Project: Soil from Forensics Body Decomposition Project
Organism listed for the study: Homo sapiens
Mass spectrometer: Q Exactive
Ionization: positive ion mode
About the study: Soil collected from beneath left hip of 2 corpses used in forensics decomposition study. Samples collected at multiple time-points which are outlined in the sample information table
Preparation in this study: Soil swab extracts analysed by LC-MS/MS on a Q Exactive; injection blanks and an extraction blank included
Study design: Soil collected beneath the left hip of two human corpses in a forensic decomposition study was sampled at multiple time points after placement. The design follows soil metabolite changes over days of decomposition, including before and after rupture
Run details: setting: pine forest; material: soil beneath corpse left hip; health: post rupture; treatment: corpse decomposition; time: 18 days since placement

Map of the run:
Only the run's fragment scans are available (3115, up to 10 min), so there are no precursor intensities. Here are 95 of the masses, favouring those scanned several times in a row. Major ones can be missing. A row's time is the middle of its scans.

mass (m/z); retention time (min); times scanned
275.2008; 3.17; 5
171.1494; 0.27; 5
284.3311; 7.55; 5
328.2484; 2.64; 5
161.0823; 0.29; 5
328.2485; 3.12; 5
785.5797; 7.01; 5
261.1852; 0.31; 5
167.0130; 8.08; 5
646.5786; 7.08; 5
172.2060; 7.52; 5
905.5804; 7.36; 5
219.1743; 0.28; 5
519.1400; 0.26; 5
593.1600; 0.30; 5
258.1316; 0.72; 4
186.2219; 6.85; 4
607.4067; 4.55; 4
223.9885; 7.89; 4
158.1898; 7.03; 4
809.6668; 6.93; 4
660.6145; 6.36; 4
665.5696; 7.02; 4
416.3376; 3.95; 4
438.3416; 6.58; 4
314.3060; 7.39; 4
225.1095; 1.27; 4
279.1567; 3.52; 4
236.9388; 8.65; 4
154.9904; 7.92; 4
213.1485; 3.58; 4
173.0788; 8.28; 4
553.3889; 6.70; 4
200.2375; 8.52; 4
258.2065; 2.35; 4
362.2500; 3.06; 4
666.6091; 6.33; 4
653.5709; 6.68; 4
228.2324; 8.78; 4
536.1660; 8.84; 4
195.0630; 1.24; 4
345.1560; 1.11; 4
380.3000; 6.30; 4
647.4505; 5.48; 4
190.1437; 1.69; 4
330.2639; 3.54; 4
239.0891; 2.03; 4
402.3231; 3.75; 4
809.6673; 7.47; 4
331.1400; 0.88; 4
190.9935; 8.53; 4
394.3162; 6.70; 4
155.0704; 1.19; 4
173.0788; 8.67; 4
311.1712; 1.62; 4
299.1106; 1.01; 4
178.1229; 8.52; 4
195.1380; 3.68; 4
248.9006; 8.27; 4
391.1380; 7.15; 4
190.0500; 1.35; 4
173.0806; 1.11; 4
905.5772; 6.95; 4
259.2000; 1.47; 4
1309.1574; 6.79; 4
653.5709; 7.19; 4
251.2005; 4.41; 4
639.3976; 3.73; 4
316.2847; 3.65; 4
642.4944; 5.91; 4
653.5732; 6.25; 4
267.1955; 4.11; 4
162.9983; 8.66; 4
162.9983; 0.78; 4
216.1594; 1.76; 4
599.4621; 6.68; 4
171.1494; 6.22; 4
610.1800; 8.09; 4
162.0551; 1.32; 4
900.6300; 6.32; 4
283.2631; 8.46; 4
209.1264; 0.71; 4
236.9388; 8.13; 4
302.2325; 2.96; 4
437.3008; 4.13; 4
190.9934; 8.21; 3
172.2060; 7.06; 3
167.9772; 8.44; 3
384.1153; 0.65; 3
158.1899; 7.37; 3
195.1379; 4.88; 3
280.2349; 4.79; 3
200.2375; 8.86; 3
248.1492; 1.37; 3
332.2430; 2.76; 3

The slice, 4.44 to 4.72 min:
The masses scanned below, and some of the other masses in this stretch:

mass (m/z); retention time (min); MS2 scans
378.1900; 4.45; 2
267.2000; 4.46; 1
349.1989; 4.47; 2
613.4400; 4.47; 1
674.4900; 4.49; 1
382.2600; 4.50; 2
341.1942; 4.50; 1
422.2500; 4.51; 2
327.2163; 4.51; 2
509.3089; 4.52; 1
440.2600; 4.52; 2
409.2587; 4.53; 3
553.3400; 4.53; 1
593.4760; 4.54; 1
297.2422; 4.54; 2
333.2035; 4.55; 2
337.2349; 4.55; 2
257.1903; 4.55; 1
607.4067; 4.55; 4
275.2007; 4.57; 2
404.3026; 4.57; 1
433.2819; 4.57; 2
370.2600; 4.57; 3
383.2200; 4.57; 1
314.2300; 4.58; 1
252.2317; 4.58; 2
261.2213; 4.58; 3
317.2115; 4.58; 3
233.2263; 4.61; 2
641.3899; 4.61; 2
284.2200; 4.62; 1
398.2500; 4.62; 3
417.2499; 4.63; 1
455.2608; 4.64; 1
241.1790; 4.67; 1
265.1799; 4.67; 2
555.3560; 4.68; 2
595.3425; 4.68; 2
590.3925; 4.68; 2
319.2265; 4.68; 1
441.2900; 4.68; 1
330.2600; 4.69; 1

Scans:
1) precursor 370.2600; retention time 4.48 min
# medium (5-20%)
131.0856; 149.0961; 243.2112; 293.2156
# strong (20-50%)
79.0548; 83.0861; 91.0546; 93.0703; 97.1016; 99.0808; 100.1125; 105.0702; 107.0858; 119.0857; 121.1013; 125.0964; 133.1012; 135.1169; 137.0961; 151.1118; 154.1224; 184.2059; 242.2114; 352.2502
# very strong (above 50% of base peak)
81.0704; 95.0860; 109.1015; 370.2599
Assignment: Mass differences fit H2O to 352.2502. Ranked ion formulas (unconfirmed): C20H36NO5+, score 0.68. The first would be C20H35NO5 as [M+H]+. If C20H36NO5+: peaks explained: 352.2502 C20H34NO4+, 243.2112 C18H27+, 242.2114 C14H28NO2+, 184.2059 C12H26N+, 154.1224 C9H16NO+, 151.1118 C10H15O+, 149.0961 C10H13O+, 137.0961 C9H13O+, 131.0856 C10H11+, 119.0857 C9H11+, 109.1015 C8H13+, 107.0858 C8H11+, 105.0702 C8H9+, 100.1125 C6H14N+, 99.0808 C6H11O+, 97.1016 C7H13+, 95.0860 C7H11+, 93.0703 C7H9+, 91.0546 C7H7+, 83.0861 C6H11+, 81.0704 C6H9+, 79.0548 C6H7+.

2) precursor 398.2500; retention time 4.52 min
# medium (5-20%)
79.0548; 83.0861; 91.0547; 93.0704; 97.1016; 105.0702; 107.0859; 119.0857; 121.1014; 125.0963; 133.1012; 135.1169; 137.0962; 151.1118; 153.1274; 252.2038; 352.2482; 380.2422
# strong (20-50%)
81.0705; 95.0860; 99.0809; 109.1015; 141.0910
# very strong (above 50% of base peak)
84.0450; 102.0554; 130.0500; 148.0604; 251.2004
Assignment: Fragments with one fitting formula: 153.1274 C10H17O+, 151.1118 C10H15O+, 141.0910 C8H13O2+, 137.0962 C9H13O+, 130.0500 C5H8NO3+, 119.0857 C9H11+, 109.1015 C8H13+, 107.0859 C8H11+, 105.0702 C8H9+, 102.0554 C4H8NO2+, 99.0809 C6H11O+, 97.1016 C7H13+, 95.0860 C7H11+, 93.0704 C7H9+, 91.0547 C7H7+, 84.0450 C4H6NO+, 83.0861 C6H11+, 81.0705 C6H9+, 79.0548 C6H7+. Often a marker: 84.0450 (glutamate or glutamine fragment); isomers are possible.

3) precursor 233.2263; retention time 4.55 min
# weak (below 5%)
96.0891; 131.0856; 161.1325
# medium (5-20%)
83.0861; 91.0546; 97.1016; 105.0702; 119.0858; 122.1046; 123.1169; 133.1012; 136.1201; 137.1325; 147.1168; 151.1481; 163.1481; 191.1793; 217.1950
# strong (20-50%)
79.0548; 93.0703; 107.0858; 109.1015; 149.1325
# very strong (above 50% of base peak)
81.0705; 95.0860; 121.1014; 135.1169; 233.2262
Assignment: Composition C17H29+; not identified further. (p = 1.00).
Peak assignments:
  79.0548 = C6H7+ loss of C11H22
  81.0705 = C6H9+ loss of C11H20
  83.0861 = C6H11+ loss of C11H18
  91.0546 = C7H7+ loss of C10H22
  93.0703 = C7H9+ loss of C10H20
  95.0860 = C7H11+ loss of C10H18
  97.1016 = C7H13+ loss of C10H16
  105.0702 = C8H9+ loss of C9H20
  107.0858 = C8H11+ loss of C9H18
  109.1015 = C8H13+ loss of C9H16
  119.0858 = C9H11+ loss of C8H18
  123.1169 = C9H15+ loss of C8H14
  137.1325 = C10H17+ loss of C7H12
  147.1168 = C11H15+ loss of C6H14
  149.1325 = C11H17+ loss of C6H12
  151.1481 = C11H19+ loss of C6H10
  161.1325 = C12H17+ loss of C5H12
  163.1481 = C12H19+ loss of C5H10
  191.1793 = C14H23+ loss of C3H6
  217.1950 = C16H25+ loss of CH4
  233.2262 = C17H29+ precursor

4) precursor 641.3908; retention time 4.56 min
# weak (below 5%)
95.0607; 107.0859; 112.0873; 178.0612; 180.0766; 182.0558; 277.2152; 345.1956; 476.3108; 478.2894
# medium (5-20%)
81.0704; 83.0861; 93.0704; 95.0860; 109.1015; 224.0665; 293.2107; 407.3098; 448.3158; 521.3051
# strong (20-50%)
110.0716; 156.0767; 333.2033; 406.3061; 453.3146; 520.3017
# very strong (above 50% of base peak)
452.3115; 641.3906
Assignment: Fragments with one fitting formula: 156.0767 C6H10N3O2+, 110.0716 C5H8N3+, 109.1015 C8H13+, 95.0860 C7H11+, 93.0704 C7H9+, 83.0861 C6H11+, 81.0704 C6H9+. Often a marker: 110.0716 (histidine immonium); isomers are possible.

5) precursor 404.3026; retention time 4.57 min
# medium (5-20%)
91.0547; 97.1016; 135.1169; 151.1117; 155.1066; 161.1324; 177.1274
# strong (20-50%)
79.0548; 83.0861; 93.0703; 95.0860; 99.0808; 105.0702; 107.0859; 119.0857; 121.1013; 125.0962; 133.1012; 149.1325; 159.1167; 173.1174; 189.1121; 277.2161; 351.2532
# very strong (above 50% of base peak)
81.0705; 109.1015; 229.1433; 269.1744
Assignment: Ion C21H42NO6+, likely [M+NH4]+ of C21H38O6; structure open. This scan alone may not settle the call. (p = 0.84).
Peak assignments:
  79.0548 = C6H7+
  81.0705 = C6H9+
  83.0861 = C6H11+
  91.0547 = C7H7+
  93.0703 = C7H9+
  95.0860 = C7H11+
  97.1016 = C7H13+
  99.0808 = C6H11O+
  105.0702 = C8H9+
  107.0859 = C8H11+
  109.1015 = C8H13+
  119.0857 = C9H11+
  149.1325 = C11H17+
  151.1117 = C10H15O+
  155.1066 = C9H15O2+
  159.1167 = C12H15+
  161.1324 = C12H17+
  173.1174 = C9H17O3+
  177.1274 = C12H17O+
  189.1121 = C9H17O4+
  229.1433 = C12H21O4+ loss of C9H21NO2
  277.2161 = C18H29O2+
  351.2532 = C21H35O4+ loss of 2 H2O + NH3

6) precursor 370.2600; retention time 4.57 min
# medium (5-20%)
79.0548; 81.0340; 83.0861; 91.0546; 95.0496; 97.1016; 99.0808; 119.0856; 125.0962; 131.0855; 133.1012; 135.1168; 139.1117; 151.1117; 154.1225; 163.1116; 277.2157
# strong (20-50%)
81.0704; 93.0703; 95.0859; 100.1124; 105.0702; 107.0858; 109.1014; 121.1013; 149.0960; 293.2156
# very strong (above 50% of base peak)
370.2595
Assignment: Ion formula probably C20H36NO5+. This scan alone may not settle the call. (p = 0.65).
Peak assignments:
  79.0548 = C6H7+
  81.0340 = C5H5O+
  81.0704 = C6H9+
  83.0861 = C6H11+
  91.0546 = C7H7+
  93.0703 = C7H9+
  95.0496 = C6H7O+
  95.0859 = C7H11+
  97.1016 = C7H13+
  99.0808 = C6H11O+
  100.1124 = C6H14N+
  105.0702 = C8H9+
  107.0858 = C8H11+
  109.1014 = C8H13+
  119.0856 = C9H11+
  131.0855 = C10H11+
  139.1117 = C9H15O+
  149.0960 = C10H13O+
  151.1117 = C10H15O+
  154.1225 = C9H16NO+
  163.1116 = C11H15O+
  277.2157 = C18H29O2+ loss of C2H7NO3
  370.2595 = C20H36NO5+ precursor

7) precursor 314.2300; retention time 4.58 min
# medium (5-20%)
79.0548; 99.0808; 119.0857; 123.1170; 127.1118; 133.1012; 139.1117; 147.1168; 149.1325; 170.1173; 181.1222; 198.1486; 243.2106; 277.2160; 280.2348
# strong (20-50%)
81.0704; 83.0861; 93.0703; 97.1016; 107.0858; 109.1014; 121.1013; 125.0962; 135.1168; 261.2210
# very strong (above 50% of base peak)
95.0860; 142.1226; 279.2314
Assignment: Fragments with one fitting formula: 109.1014 C8H13+, 107.0858 C8H11+, 99.0808 C6H11O+, 97.1016 C7H13+, 95.0860 C7H11+, 93.0703 C7H9+, 83.0861 C6H11+, 81.0704 C6H9+, 79.0548 C6H7+.

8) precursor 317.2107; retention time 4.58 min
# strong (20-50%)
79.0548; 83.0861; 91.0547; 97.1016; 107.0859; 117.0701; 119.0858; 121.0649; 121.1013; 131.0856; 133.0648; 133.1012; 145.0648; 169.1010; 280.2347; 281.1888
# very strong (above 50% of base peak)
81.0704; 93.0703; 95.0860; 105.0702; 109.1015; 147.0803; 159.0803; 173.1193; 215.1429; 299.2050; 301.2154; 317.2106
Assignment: Composition C20H29O3+; not identified further. (p = 1.00).
Peak assignments:
  79.0548 = C6H7+
  81.0704 = C6H9+
  83.0861 = C6H11+
  91.0547 = C7H7+
  93.0703 = C7H9+
  95.0860 = C7H11+
  97.1016 = C7H13+
  105.0702 = C8H9+
  107.0859 = C8H11+
  109.1015 = C8H13+
  117.0701 = C9H9+
  119.0858 = C9H11+ loss of C11H18O3
  121.0649 = C8H9O+ loss of C12H20O2
  131.0856 = C10H11+ loss of C10H18O3
  133.0648 = C9H9O+ loss of C11H20O2
  145.0648 = C10H9O+ loss of C10H20O2
  147.0803 = C10H11O+ loss of C10H18O2
  159.0803 = C11H11O+ loss of C9H18O2
  169.1010 = C13H13+ loss of C7H16O3
  215.1429 = C15H19O+ loss of C5H10O2
  317.2106 = C20H29O3+ precursor

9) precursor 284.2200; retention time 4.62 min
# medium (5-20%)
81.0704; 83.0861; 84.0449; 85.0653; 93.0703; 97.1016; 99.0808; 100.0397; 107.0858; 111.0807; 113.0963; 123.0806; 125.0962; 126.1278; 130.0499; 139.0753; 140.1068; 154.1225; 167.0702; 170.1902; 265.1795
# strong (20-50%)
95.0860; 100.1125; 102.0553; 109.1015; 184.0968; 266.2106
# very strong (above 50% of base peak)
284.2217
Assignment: Mass differences fit H2O to 266.2106. Fragments with one fitting formula: 170.1902 C11H24N+, 100.1125 C6H14N+, 84.0449 C4H6NO+, 83.0861 C6H11+, 81.0704 C6H9+. Often a marker: 84.0449 (glutamate or glutamine fragment); isomers are possible. Ranked ion formulas (unconfirmed): C14H31NNaO3+, score 0.08.

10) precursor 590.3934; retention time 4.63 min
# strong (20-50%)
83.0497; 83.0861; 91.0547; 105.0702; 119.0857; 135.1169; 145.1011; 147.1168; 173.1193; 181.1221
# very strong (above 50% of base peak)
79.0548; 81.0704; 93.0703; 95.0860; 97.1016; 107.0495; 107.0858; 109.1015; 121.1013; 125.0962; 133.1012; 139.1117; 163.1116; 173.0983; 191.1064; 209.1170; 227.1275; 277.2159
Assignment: Fragments with one fitting formula: 147.1168 C11H15+, 145.1011 C11H13+, 139.1117 C9H15O+, 119.0857 C9H11+, 109.1015 C8H13+, 107.0858 C8H11+, 107.0495 C7H7O+, 105.0702 C8H9+, 97.1016 C7H13+, 95.0860 C7H11+, 93.0703 C7H9+, 91.0547 C7H7+, 83.0861 C6H11+, 83.0497 C5H7O+, 81.0704 C6H9+, 79.0548 C6H7+. Often a marker: 91.0547 (benzyl or tropylium); isomers are possible.

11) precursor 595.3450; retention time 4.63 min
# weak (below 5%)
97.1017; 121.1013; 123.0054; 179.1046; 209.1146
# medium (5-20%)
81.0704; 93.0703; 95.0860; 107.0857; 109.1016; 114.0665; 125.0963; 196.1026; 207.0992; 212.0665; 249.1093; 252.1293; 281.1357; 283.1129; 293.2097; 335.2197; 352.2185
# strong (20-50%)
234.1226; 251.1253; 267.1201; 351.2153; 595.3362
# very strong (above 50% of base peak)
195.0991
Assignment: Fragments with one fitting formula: 114.0665 C4H8N3O+, 109.1016 C8H13+, 107.0857 C8H11+, 95.0860 C7H11+, 93.0703 C7H9+, 81.0704 C6H9+. Ranked ion formulas (unconfirmed): C28H47N6O8+, score 0.18.

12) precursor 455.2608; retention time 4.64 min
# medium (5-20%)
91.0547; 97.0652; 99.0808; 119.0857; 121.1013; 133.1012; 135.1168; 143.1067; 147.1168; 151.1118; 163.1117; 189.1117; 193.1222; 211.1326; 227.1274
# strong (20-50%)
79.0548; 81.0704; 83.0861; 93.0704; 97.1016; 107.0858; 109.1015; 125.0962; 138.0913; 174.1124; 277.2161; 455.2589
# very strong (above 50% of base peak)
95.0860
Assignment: Fragments with one fitting formula: 151.1118 C10H15O+, 147.1168 C11H15+, 143.1067 C8H15O2+, 119.0857 C9H11+, 109.1015 C8H13+, 107.0858 C8H11+, 99.0808 C6H11O+, 97.1016 C7H13+, 97.0652 C6H9O+, 95.0860 C7H11+, 93.0704 C7H9+, 91.0547 C7H7+, 83.0861 C6H11+, 81.0704 C6H9+, 79.0548 C6H7+.

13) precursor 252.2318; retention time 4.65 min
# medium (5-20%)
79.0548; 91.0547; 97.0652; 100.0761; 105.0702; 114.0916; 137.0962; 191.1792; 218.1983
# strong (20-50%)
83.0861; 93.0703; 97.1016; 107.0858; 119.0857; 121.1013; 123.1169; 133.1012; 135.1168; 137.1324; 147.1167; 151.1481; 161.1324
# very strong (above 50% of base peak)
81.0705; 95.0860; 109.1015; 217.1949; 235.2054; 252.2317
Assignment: Tentatively the lipid FA 16:2 amide (C16H29NO, [M+H]+). (p = 0.53).
Peak assignments:
  79.0548 = C6H7+ loss of C10H23NO
  81.0705 = C6H9+ loss of C10H21NO
  83.0861 = C6H11+ loss of C10H19NO
  91.0547 = C7H7+
  93.0703 = C7H9+ loss of C9H21NO
  95.0860 = C7H11+ loss of C9H19NO
  97.0652 = C6H9O+ loss of C10H21N
  97.1016 = C7H13+ loss of C9H17NO
  100.0761 = C5H10NO+ loss of C11H20
  105.0702 = C8H9+
  107.0858 = C8H11+ loss of C8H19NO
  109.1015 = C8H13+ loss of C8H17NO
  114.0916 = C6H12NO+ loss of C10H18
  119.0857 = C9H11+
  123.1169 = C9H15+ loss of C7H15NO
  137.0962 = C9H13O+ loss of C7H17N
  137.1324 = C10H17+ loss of C6H13NO
  151.1481 = C11H19+ loss of C5H11NO
  191.1792 = C14H23+ loss of C2H7NO
  217.1949 = C16H25+ loss of H2O + NH3
  235.2054 = C16H27O+ loss of NH3
  252.2317 = C16H30NO+ precursor

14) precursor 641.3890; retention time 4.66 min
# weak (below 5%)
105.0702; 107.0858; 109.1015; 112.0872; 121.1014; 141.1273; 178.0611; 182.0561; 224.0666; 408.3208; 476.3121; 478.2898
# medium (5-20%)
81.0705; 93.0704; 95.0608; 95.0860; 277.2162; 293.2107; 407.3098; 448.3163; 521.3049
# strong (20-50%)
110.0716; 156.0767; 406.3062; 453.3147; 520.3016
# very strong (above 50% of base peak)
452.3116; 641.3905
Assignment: Fragments with one fitting formula: 156.0767 C6H10N3O2+, 110.0716 C5H8N3+, 95.0860 C7H11+, 95.0608 C5H7N2+, 93.0704 C7H9+, 81.0705 C6H9+. Often a marker: 110.0716 (histidine immonium); isomers are possible.

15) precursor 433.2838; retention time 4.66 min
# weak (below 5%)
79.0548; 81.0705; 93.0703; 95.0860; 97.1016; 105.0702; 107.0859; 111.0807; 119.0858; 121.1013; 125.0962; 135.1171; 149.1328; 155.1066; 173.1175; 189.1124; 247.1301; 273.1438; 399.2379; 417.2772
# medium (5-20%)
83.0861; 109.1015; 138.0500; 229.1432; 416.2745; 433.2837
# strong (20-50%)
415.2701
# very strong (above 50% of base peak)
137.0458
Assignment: Fragments with one fitting formula: 137.0458 C5H5N4O+, 109.1015 C8H13+, 83.0861 C6H11+.

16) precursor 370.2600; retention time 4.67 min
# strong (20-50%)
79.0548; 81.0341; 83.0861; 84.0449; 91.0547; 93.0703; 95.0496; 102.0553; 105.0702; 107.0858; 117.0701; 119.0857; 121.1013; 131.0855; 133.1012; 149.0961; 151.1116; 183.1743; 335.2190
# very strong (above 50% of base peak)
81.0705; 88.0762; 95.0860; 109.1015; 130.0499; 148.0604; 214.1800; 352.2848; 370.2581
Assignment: Ion formula probably C20H36NO5+. (p = 0.82).
Peak assignments:
  79.0548 = C6H7+
  81.0341 = C5H5O+
  81.0705 = C6H9+
  83.0861 = C6H11+
  84.0449 = C4H6NO+
  88.0762 = C4H10NO+
  91.0547 = C7H7+
  93.0703 = C7H9+
  95.0496 = C6H7O+
  95.0860 = C7H11+
  102.0553 = C4H8NO2+
  105.0702 = C8H9+
  107.0858 = C8H11+
  109.1015 = C8H13+
  117.0701 = C9H9+
  119.0857 = C9H11+
  130.0499 = C5H8NO3+
  131.0855 = C10H11+
  148.0604 = C5H10NO4+
  149.0961 = C10H13O+
  151.1116 = C10H15O+
  183.1743 = C12H23O+ loss of C8H13NO4
  214.1800 = C12H24NO2+ loss of C8H12O3
  370.2581 = C20H36NO5+ precursor

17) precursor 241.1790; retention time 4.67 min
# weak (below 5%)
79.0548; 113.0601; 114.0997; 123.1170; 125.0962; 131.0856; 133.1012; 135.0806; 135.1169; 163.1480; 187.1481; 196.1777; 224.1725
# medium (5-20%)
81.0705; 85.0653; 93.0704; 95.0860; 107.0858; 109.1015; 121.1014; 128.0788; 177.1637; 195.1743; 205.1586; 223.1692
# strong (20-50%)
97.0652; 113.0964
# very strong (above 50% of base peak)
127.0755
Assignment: Ion formula probably C14H25O3+. (p = 0.84).
Peak assignments:
  81.0705 = C6H9+ loss of C8H16O3
  85.0653 = C5H9O+ loss of C9H16O2
  93.0704 = C7H9+ loss of C7H16O3
  95.0860 = C7H11+ loss of C7H14O3
  97.0652 = C6H9O+ loss of C8H16O2
  107.0858 = C8H11+ loss of C6H14O3
  109.1015 = C8H13+ loss of C6H12O3
  113.0601 = C6H9O2+ loss of C8H16O
  113.0964 = C7H13O+ loss of C7H12O2
  127.0755 = C7H11O2+ loss of C7H14O
  177.1637 = C13H21+ loss of CH2O2 + H2O
  195.1743 = C13H23O+ loss of CH2O2
  205.1586 = C14H21O+ loss of 2 H2O
  223.1692 = C14H23O2+ loss of H2O

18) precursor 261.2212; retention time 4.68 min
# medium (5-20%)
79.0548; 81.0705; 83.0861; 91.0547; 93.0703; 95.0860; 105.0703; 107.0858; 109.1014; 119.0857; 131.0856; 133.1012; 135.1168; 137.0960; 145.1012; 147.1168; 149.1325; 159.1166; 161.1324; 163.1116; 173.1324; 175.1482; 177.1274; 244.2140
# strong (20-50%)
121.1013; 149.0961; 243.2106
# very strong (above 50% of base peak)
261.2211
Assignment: Composition C18H29O+; not identified further. (p = 1.00).
Peak assignments:
  79.0548 = C6H7+ loss of C12H22O
  81.0705 = C6H9+ loss of C12H20O
  83.0861 = C6H11+ loss of C12H18O
  91.0547 = C7H7+ loss of C11H22O
  93.0703 = C7H9+ loss of C11H20O
  95.0860 = C7H11+ loss of C11H18O
  105.0703 = C8H9+ loss of C10H20O
  107.0858 = C8H11+ loss of C10H18O
  109.1014 = C8H13+ loss of C10H16O
  119.0857 = C9H11+ loss of C9H18O
  131.0856 = C10H11+ loss of C8H18O
  137.0960 = C9H13O+ loss of C9H16
  145.1012 = C11H13+ loss of C7H16O
  147.1168 = C11H15+ loss of C7H14O
  149.0961 = C10H13O+ loss of C8H16
  149.1325 = C11H17+ loss of C7H12O
  159.1166 = C12H15+ loss of C6H14O
  161.1324 = C12H17+ loss of C6H12O
  163.1116 = C11H15O+ loss of C7H14
  173.1324 = C13H17+ loss of C5H12O
  175.1482 = C13H19+ loss of C5H10O
  177.1274 = C12H17O+ loss of C6H12
  243.2106 = C18H27+ loss of H2O
  261.2211 = C18H29O+ precursor

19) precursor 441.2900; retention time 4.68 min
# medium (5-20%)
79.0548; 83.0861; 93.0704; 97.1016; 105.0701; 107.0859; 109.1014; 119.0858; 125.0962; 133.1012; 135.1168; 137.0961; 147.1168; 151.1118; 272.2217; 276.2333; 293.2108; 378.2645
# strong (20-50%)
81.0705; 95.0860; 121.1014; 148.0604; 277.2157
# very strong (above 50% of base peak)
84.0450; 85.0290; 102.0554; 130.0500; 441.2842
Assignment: Fragments with one fitting formula: 151.1118 C10H15O+, 147.1168 C11H15+, 137.0961 C9H13O+, 130.0500 C5H8NO3+, 119.0858 C9H11+, 109.1014 C8H13+, 107.0859 C8H11+, 105.0701 C8H9+, 102.0554 C4H8NO2+, 97.1016 C7H13+, 95.0860 C7H11+, 93.0704 C7H9+, 85.0290 C4H5O2+, 84.0450 C4H6NO+, 83.0861 C6H11+, 81.0705 C6H9+, 79.0548 C6H7+. Often a marker: 84.0450 (glutamate or glutamine fragment); isomers are possible.

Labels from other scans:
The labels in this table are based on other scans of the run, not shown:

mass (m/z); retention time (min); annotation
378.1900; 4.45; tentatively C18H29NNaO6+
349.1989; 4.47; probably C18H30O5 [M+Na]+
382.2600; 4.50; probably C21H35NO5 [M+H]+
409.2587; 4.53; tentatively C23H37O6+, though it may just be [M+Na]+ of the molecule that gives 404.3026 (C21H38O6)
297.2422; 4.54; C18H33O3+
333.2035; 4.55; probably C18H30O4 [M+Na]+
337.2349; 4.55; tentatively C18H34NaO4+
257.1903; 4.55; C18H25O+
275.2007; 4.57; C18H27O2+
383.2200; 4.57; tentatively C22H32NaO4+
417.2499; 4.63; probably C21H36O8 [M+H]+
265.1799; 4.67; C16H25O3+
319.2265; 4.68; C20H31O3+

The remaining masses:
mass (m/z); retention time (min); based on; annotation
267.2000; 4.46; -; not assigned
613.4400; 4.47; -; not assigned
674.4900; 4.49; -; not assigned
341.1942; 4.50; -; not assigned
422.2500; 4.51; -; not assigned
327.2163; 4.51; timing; probably [M+H]+ of the molecule that gives 349.1989 (C18H30O5)
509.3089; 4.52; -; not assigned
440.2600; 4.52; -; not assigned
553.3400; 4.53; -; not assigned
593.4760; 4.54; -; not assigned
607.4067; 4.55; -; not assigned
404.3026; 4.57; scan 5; probably C21H38O6 [M+NH4]+
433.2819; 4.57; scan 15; not assigned
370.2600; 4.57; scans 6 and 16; tentatively C20H36NO5+
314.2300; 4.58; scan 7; not assigned
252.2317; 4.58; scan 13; tentatively FA 16:2 amide, C16H29NO [M+H]+
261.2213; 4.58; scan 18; C18H29O+
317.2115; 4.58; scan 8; C20H29O3+
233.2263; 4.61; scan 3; C17H29+
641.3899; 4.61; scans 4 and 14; not assigned
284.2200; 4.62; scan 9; not assigned
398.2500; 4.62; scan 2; not assigned
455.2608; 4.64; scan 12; not assigned
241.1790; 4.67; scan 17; tentatively C14H25O3+
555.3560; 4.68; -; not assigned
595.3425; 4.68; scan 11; not assigned
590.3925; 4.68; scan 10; not assigned
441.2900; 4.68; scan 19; not assigned
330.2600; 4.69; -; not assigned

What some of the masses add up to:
- At 4.47 min, 2 masses probably come from one molecule, C18H30O5: 349.1989 [M+Na]+ and 327.2163 [M+H]+.